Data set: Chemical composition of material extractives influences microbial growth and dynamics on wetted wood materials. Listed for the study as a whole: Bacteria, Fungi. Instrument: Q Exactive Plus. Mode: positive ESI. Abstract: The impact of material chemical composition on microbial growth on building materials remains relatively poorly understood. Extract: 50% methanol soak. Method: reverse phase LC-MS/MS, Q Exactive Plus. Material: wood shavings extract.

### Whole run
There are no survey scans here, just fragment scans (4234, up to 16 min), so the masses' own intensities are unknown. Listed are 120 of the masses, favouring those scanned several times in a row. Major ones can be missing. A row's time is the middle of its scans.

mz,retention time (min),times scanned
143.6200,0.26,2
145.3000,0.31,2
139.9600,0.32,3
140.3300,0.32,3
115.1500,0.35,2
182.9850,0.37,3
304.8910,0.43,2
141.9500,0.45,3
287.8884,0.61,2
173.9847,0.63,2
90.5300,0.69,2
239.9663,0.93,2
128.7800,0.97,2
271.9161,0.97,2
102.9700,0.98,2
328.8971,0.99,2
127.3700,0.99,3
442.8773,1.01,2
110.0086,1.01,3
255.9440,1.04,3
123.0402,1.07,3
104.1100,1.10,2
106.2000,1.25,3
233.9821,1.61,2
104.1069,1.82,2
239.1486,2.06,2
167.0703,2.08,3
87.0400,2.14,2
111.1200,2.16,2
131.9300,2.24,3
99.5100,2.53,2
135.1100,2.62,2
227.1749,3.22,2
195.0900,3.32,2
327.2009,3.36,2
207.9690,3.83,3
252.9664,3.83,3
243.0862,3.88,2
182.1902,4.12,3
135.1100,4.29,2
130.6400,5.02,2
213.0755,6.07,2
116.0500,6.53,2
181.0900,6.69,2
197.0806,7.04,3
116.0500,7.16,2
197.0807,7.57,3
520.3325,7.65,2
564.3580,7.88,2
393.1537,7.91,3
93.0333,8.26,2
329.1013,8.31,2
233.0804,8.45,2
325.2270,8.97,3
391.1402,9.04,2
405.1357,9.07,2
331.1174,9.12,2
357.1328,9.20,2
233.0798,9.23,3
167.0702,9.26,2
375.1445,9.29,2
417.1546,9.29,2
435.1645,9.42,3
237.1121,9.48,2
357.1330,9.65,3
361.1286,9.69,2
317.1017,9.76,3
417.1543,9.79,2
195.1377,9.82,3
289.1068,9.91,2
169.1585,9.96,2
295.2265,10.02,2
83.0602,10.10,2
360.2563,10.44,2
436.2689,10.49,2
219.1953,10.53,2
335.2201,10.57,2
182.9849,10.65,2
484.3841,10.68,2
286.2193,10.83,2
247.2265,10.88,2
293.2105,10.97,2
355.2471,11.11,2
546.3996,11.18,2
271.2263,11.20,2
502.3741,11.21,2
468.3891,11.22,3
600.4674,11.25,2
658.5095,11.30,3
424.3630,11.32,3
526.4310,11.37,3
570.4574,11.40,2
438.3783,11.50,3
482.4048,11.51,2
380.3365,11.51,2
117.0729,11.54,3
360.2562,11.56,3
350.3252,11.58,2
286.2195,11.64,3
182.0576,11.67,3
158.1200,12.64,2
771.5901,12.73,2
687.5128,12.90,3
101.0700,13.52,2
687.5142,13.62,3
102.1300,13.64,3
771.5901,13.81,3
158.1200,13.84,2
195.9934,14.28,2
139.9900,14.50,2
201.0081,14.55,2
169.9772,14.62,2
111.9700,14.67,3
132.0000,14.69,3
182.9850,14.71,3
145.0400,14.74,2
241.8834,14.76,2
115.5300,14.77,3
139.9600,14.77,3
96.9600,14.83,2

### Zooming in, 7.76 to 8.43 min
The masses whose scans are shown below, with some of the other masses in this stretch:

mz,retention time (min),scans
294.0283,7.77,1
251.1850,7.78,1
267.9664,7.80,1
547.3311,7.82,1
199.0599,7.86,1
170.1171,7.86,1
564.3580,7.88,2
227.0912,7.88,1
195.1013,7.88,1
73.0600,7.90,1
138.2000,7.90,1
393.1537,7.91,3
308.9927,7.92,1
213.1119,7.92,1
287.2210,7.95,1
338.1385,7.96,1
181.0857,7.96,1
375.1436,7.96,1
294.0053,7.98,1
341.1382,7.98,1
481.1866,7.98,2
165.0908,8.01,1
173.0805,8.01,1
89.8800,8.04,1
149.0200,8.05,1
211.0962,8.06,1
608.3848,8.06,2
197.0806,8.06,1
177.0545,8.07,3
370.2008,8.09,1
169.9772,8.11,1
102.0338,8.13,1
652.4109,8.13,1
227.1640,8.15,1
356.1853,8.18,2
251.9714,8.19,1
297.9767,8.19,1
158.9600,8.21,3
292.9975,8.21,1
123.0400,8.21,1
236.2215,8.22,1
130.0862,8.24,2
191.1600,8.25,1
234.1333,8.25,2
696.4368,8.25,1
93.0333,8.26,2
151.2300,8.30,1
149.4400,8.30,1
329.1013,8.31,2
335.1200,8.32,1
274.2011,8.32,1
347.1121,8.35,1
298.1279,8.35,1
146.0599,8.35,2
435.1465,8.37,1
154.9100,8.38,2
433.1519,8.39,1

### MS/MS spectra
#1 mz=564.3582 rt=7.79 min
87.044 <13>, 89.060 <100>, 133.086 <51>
Best structure, with high confidence: dodecaethylene glycol, OCCOCCOCCOCCOCCOCCOCCOCCOCCOCCOCCOCCO (C24H50O13, [M+NH4]+). Estimated probability 0.96.
Structure candidates for C24H50O13 [M+NH4]+, most likely first:
  dodecaethylene glycol, OCCOCCOCCOCCOCCOCCOCCOCCOCCOCCOCCOCCO (0.96)
  none of these (0.04)

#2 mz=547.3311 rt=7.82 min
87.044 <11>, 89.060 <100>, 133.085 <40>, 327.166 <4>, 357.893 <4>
Appears at about the same time as scan 1, and the two masses fit one molecule, C24H50O13, as [M+NH4]+ there and [M+H]+ here. Fragment formulas: 327.166 C13H27O9+, 133.085 C6H13O3+, 89.060 C4H9O2+, 87.044 C4H7O2+. Likely dodecaethylene glycol, OCCOCCOCCOCCOCCOCCOCCOCCOCCOCCOCCOCCO (C24H50O13, [M+H]+). Estimated probability 0.82.
Structure candidates for C24H50O13 [M+H]+, most likely first:
  dodecaethylene glycol, OCCOCCOCCOCCOCCOCCOCCOCCOCCOCCOCCOCCO (0.82)
  none of these (0.18)

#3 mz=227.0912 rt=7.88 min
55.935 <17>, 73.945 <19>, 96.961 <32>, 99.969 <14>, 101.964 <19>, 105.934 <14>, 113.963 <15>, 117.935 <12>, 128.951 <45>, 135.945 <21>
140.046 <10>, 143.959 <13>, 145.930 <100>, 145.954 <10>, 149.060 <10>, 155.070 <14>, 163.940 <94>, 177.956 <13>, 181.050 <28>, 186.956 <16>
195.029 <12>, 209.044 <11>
Precursor loses C2H6O to 181.050. C11H15O5+; most likely C11H14O5 as [M+H]+. No structure assigned. Much of the strong signal is not assigned to this ion.

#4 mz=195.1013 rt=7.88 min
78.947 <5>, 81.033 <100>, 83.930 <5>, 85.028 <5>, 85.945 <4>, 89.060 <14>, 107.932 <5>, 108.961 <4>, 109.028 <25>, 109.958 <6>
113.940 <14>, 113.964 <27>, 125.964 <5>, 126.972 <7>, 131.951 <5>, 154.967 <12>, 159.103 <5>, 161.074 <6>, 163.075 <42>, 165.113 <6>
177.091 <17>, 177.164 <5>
Precursor loses H2O to 177.091, CH4O to 163.075. C11H15O3+; most likely C11H14O3 as [M+H]+. No structure assigned. Estimated probability 0.79.

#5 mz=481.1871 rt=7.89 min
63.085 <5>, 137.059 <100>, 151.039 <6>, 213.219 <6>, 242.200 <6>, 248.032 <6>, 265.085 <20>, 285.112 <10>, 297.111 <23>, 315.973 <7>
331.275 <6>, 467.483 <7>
Fragment formulas: 297.111 C18H17O4+, 265.085 C17H13O3+, 137.059 C8H9O2+. Best ion formula, uncertain: C27H29O8+. Estimated probability 0.86.

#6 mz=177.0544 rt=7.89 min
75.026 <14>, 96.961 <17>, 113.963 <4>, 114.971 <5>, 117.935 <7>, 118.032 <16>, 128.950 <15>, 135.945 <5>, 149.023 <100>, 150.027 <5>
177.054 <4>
Precursor loses C2H4 to 149.023. Best ion formula, uncertain: C10H9O3+. Possibly formed in the source. Estimated probability 0.78.

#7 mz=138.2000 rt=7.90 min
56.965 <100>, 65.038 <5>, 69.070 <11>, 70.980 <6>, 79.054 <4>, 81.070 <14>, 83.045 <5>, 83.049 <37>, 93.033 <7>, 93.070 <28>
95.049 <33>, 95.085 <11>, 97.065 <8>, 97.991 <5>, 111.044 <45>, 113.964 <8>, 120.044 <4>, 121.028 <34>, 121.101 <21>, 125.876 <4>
No formula scored well. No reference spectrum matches.

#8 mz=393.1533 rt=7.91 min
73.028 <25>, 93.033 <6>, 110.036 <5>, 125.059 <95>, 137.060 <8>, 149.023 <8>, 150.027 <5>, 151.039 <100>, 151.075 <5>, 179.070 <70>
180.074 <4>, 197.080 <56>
Assigned product ions: 151.039 C8H7O3+, 125.059 C7H9O2+. Composition C20H25O8+; not identified further. Estimated probability 1.00.

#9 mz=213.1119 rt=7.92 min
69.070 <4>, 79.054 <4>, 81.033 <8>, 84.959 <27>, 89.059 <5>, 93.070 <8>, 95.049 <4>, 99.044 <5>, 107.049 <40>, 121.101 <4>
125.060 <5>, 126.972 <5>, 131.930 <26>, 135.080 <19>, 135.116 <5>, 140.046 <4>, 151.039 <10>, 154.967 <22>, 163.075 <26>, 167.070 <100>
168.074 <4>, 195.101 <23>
C11H17O4+; most likely C11H16O4 as [M+H]+. No structure assigned. Estimated probability 0.95. Class: Phenols.
Structure candidates for C11H16O4 [M+H]+, most likely first:
  4-(3-hydroxypropyl)-2,6-dimethoxyphenol, COc1cc(CCCO)cc(OC)c1O (0.38)
  none of these (0.62)

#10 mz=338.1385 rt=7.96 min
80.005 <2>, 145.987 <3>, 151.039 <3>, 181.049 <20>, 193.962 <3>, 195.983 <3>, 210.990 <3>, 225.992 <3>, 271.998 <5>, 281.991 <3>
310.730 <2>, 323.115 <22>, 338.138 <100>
Assigned product ions: 181.049 C9H9O4+, 151.039 C8H7O3+. Best ion formula, uncertain: C20H20NO4+. Estimated probability 0.79.

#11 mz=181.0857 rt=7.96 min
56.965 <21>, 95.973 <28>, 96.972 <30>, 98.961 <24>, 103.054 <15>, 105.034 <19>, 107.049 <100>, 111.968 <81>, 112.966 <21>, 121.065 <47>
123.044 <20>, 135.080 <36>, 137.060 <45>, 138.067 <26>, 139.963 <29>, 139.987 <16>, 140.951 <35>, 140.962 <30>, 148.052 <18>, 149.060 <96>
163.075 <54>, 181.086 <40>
Peaks explained: 163.075 C10H11O2+, 149.060 C9H9O2+, 107.049 C7H7O+. Composition C10H13O3+; not identified further. Estimated probability 1.00.

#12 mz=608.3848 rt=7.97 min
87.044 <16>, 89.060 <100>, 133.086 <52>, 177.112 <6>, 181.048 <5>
Assigned product ions: 177.112 C8H17O4+, 133.086 C6H13O3+, 89.060 C4H9O2+, 87.044 C4H7O2+. Best structure, with high confidence: HO-PEG13-OH, OCCOCCOCCOCCOCCOCCOCCOCCOCCOCCOCCOCCOCCO (C26H54O14, [M+NH4]+). Estimated probability 0.97.
Structure candidates for C26H54O14 [M+NH4]+, most likely first:
  HO-PEG13-OH, OCCOCCOCCOCCOCCOCCOCCOCCOCCOCCOCCOCCOCCO (0.97)
  none of these (0.03)

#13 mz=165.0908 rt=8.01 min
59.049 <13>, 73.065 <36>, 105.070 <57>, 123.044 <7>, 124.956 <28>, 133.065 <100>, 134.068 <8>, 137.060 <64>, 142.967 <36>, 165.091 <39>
Composition C10H13O2+; not identified further. Estimated probability 1.00.

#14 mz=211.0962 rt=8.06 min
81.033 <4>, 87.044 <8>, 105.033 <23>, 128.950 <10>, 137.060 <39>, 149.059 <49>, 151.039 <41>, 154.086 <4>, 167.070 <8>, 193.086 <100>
C11H15O4+; most likely C11H14O4 as [M+H]+. No structure assigned. Estimated probability 0.98.

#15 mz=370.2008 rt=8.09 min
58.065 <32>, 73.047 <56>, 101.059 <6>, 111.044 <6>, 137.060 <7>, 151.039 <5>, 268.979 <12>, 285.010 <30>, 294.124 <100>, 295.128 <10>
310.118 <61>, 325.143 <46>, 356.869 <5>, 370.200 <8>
Assigned product ions: 325.143 C20H21O4+, 58.065 C3H8N+. Composition C22H28NO4+; not identified further. Estimated probability 1.00. Class: 6,6a-secoaporphines.
Structure candidates, most likely first:
  COc1cc2ccc3c(CCN(C)C)cc(OC)c(OC)c3c2cc1OC as [M+H]+ (0.07)
  N-Methylglaucine, COc1cc2c(cc1OC)-c1c(OC)c(OC)cc3c1C(C2)[N+](C)(C)CC3 as [M]+ (0.06)
  O,O'-Dimethylmagnoflorine, COc1ccc2c(c1OC)-c1c(OC)c(OC)cc3c1C(C2)[N+](C)(C)CC3 as [M]+ (0.04)
  none of these (0.83)

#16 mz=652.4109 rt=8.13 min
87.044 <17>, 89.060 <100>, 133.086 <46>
Assigned product ions: 133.086 C6H13O3+, 89.060 C4H9O2+, 87.044 C4H7O2+. Formula C28H58O15, ion [M+NH4]+. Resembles HO-PEG14-OH (OCCOCCOCCOCCOCCOCCOCCOCCOCCOCCOCCOCCOCCOCCO) but not peak for peak; possibly an isomer.

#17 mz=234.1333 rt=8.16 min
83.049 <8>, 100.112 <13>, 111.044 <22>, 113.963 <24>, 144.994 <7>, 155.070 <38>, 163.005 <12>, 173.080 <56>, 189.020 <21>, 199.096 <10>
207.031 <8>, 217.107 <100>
Assigned product ions: 217.107 C10H17O5+, 199.096 C10H15O4+, 173.080 C8H13O4+, 155.070 C8H11O3+, 111.044 C6H7O2+, 83.049 C5H7O+. Composition C10H20NO5+; not identified further. Estimated probability 1.00.

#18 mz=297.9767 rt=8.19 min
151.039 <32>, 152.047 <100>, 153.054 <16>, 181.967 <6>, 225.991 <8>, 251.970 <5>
Candidate ion formulas, none certain: C9H9KNO6S+, score 0.11. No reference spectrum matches.

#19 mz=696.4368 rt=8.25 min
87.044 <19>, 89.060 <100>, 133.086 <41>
Fragments: 133.086 C6H13O3+, 89.060 C4H9O2+, 87.044 C4H7O2+. Likely HO-PEG15-OH, OCCOCCOCCOCCOCCOCCOCCOCCOCCOCCOCCOCCOCCOCCOCCO (C30H62O16, [M+NH4]+). Estimated probability 0.89.
Structure candidates for C30H62O16 [M+NH4]+, most likely first:
  HO-PEG15-OH, OCCOCCOCCOCCOCCOCCOCCOCCOCCOCCOCCOCCOCCOCCOCCO (0.89)
  none of these (0.11)

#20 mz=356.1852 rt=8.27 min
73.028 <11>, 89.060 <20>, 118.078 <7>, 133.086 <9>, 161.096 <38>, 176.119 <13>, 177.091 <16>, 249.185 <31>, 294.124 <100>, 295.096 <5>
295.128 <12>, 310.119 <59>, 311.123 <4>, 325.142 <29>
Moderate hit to Glaucine, COc1cc2c(cc1OC)-c1c(OC)c(OC)cc3c1C(C2)N(C)CC3; C21H25NO4 as [M+H]+. The formula is firmer than the structure.

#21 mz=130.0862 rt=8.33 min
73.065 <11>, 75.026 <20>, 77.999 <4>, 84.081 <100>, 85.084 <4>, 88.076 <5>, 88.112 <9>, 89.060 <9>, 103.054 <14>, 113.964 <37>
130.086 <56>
C6H12NO2+; most likely C6H11NO2 as [M+H]+. No structure assigned. Estimated probability 0.97.
Structure candidates for C6H11NO2 [M+H]+, most likely first:
  Pipecolic acid, O=C(O)C1CCCCN1 (0.11)
  cycloleucine, NC1(C(=O)O)CCCC1 (0.04)
  none of these (0.85)

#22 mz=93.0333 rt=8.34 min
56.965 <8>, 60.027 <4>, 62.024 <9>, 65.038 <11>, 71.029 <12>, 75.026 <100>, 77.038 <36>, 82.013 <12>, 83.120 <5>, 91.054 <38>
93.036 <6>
Precursor loses CO to 65.038. Best ion formula, uncertain: C6H5O+. This ion alone may not settle the call.

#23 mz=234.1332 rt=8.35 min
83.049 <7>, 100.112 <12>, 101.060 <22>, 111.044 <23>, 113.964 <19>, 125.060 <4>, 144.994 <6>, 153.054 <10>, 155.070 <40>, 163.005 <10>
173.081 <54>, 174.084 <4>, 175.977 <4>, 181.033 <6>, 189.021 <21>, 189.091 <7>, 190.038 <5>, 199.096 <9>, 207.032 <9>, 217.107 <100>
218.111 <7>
Fragments: 217.107 C10H17O5+, 173.081 C8H13O4+. Composition C10H20NO5+; not identified further. Estimated probability 1.00.

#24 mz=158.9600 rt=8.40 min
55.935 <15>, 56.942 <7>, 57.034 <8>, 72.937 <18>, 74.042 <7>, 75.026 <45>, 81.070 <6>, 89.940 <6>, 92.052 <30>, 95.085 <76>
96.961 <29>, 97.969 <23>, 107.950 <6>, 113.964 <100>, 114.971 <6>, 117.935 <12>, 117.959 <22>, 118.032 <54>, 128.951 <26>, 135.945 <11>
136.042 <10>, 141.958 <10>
Reads as inorganic or metal-containing ion. Estimated probability 0.80.

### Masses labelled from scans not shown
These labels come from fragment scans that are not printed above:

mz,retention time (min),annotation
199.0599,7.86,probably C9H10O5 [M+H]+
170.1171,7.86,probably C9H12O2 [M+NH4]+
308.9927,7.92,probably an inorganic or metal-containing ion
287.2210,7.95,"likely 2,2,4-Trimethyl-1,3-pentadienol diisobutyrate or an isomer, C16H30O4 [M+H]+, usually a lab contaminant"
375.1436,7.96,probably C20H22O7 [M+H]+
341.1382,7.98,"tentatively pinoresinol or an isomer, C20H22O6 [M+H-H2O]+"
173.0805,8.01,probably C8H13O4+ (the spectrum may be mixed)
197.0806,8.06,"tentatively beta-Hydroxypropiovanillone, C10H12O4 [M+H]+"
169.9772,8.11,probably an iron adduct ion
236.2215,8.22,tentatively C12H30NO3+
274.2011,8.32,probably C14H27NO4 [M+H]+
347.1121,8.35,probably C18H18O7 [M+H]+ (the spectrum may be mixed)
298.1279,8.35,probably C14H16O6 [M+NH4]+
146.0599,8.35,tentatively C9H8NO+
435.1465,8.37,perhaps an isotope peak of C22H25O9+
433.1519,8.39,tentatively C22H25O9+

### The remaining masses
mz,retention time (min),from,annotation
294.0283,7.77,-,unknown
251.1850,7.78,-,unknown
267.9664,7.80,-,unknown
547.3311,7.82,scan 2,"likely dodecaethylene glycol, C24H50O13 [M+H]+, usually a lab contaminant"
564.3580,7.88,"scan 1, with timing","probably [M+NH4]+ of the molecule that gives 547.3311 (likely dodecaethylene glycol), usually a lab contaminant"
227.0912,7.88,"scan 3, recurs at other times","probably C11H14O5 [M+H]+ (the spectrum may be mixed) (perhaps background, or a peak's tail)"
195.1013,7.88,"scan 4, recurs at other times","probably C11H14O3 [M+H]+ (perhaps background, or a peak's tail)"
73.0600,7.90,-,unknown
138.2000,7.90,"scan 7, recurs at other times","unknown (perhaps background, or a peak's tail)"
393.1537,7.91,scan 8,C20H25O8+
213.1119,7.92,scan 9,probably C11H16O4 [M+H]+
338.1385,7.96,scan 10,tentatively C20H20NO4+
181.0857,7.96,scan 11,C10H13O3+
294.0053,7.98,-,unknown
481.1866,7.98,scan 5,tentatively C27H29O8+
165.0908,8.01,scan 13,C10H13O2+
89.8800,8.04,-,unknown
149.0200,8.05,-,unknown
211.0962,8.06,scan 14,probably C11H14O4 [M+H]+
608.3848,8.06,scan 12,"HO-PEG13-OH, C26H54O14 [M+NH4]+, usually a lab contaminant"
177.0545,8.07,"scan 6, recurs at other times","tentatively C10H9O3+ (perhaps background, or a peak's tail)"
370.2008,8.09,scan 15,C22H28NO4+
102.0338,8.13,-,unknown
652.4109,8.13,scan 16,"tentatively HO-PEG14-OH or an isomer, C28H58O15 [M+NH4]+, usually a lab contaminant"
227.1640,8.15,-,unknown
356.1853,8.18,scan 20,"tentatively Glaucine or an isomer, C21H25NO4 [M+H]+"
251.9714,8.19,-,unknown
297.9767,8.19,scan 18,unknown
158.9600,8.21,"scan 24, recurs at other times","probably an inorganic or metal-containing ion (perhaps background, or a peak's tail)"
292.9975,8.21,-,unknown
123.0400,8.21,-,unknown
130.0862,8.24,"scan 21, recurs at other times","probably C6H11NO2 [M+H]+ (perhaps background, or a peak's tail)"
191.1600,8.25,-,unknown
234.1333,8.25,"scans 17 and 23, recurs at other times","C10H20NO5+ (perhaps background, or a peak's tail)"
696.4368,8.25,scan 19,"likely HO-PEG15-OH, C30H62O16 [M+NH4]+, usually a lab contaminant"
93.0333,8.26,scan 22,tentatively C6H5O+
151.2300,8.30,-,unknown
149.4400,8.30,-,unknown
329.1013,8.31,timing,probably [M+H-H2O]+ of the molecule that gives 347.1121 (C18H18O7)
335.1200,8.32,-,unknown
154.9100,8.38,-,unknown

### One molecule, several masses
- At 7.82 min, 2 masses probably come from one molecule, likely dodecaethylene glycol (C24H50O13), usually a lab contaminant: 547.3311 [M+H]+ and 564.3580 [M+NH4]+.
- At 8.35 min, 2 masses probably come from one molecule, C18H18O7: 347.1121 [M+H]+ and 329.1013 [M+H-H2O]+.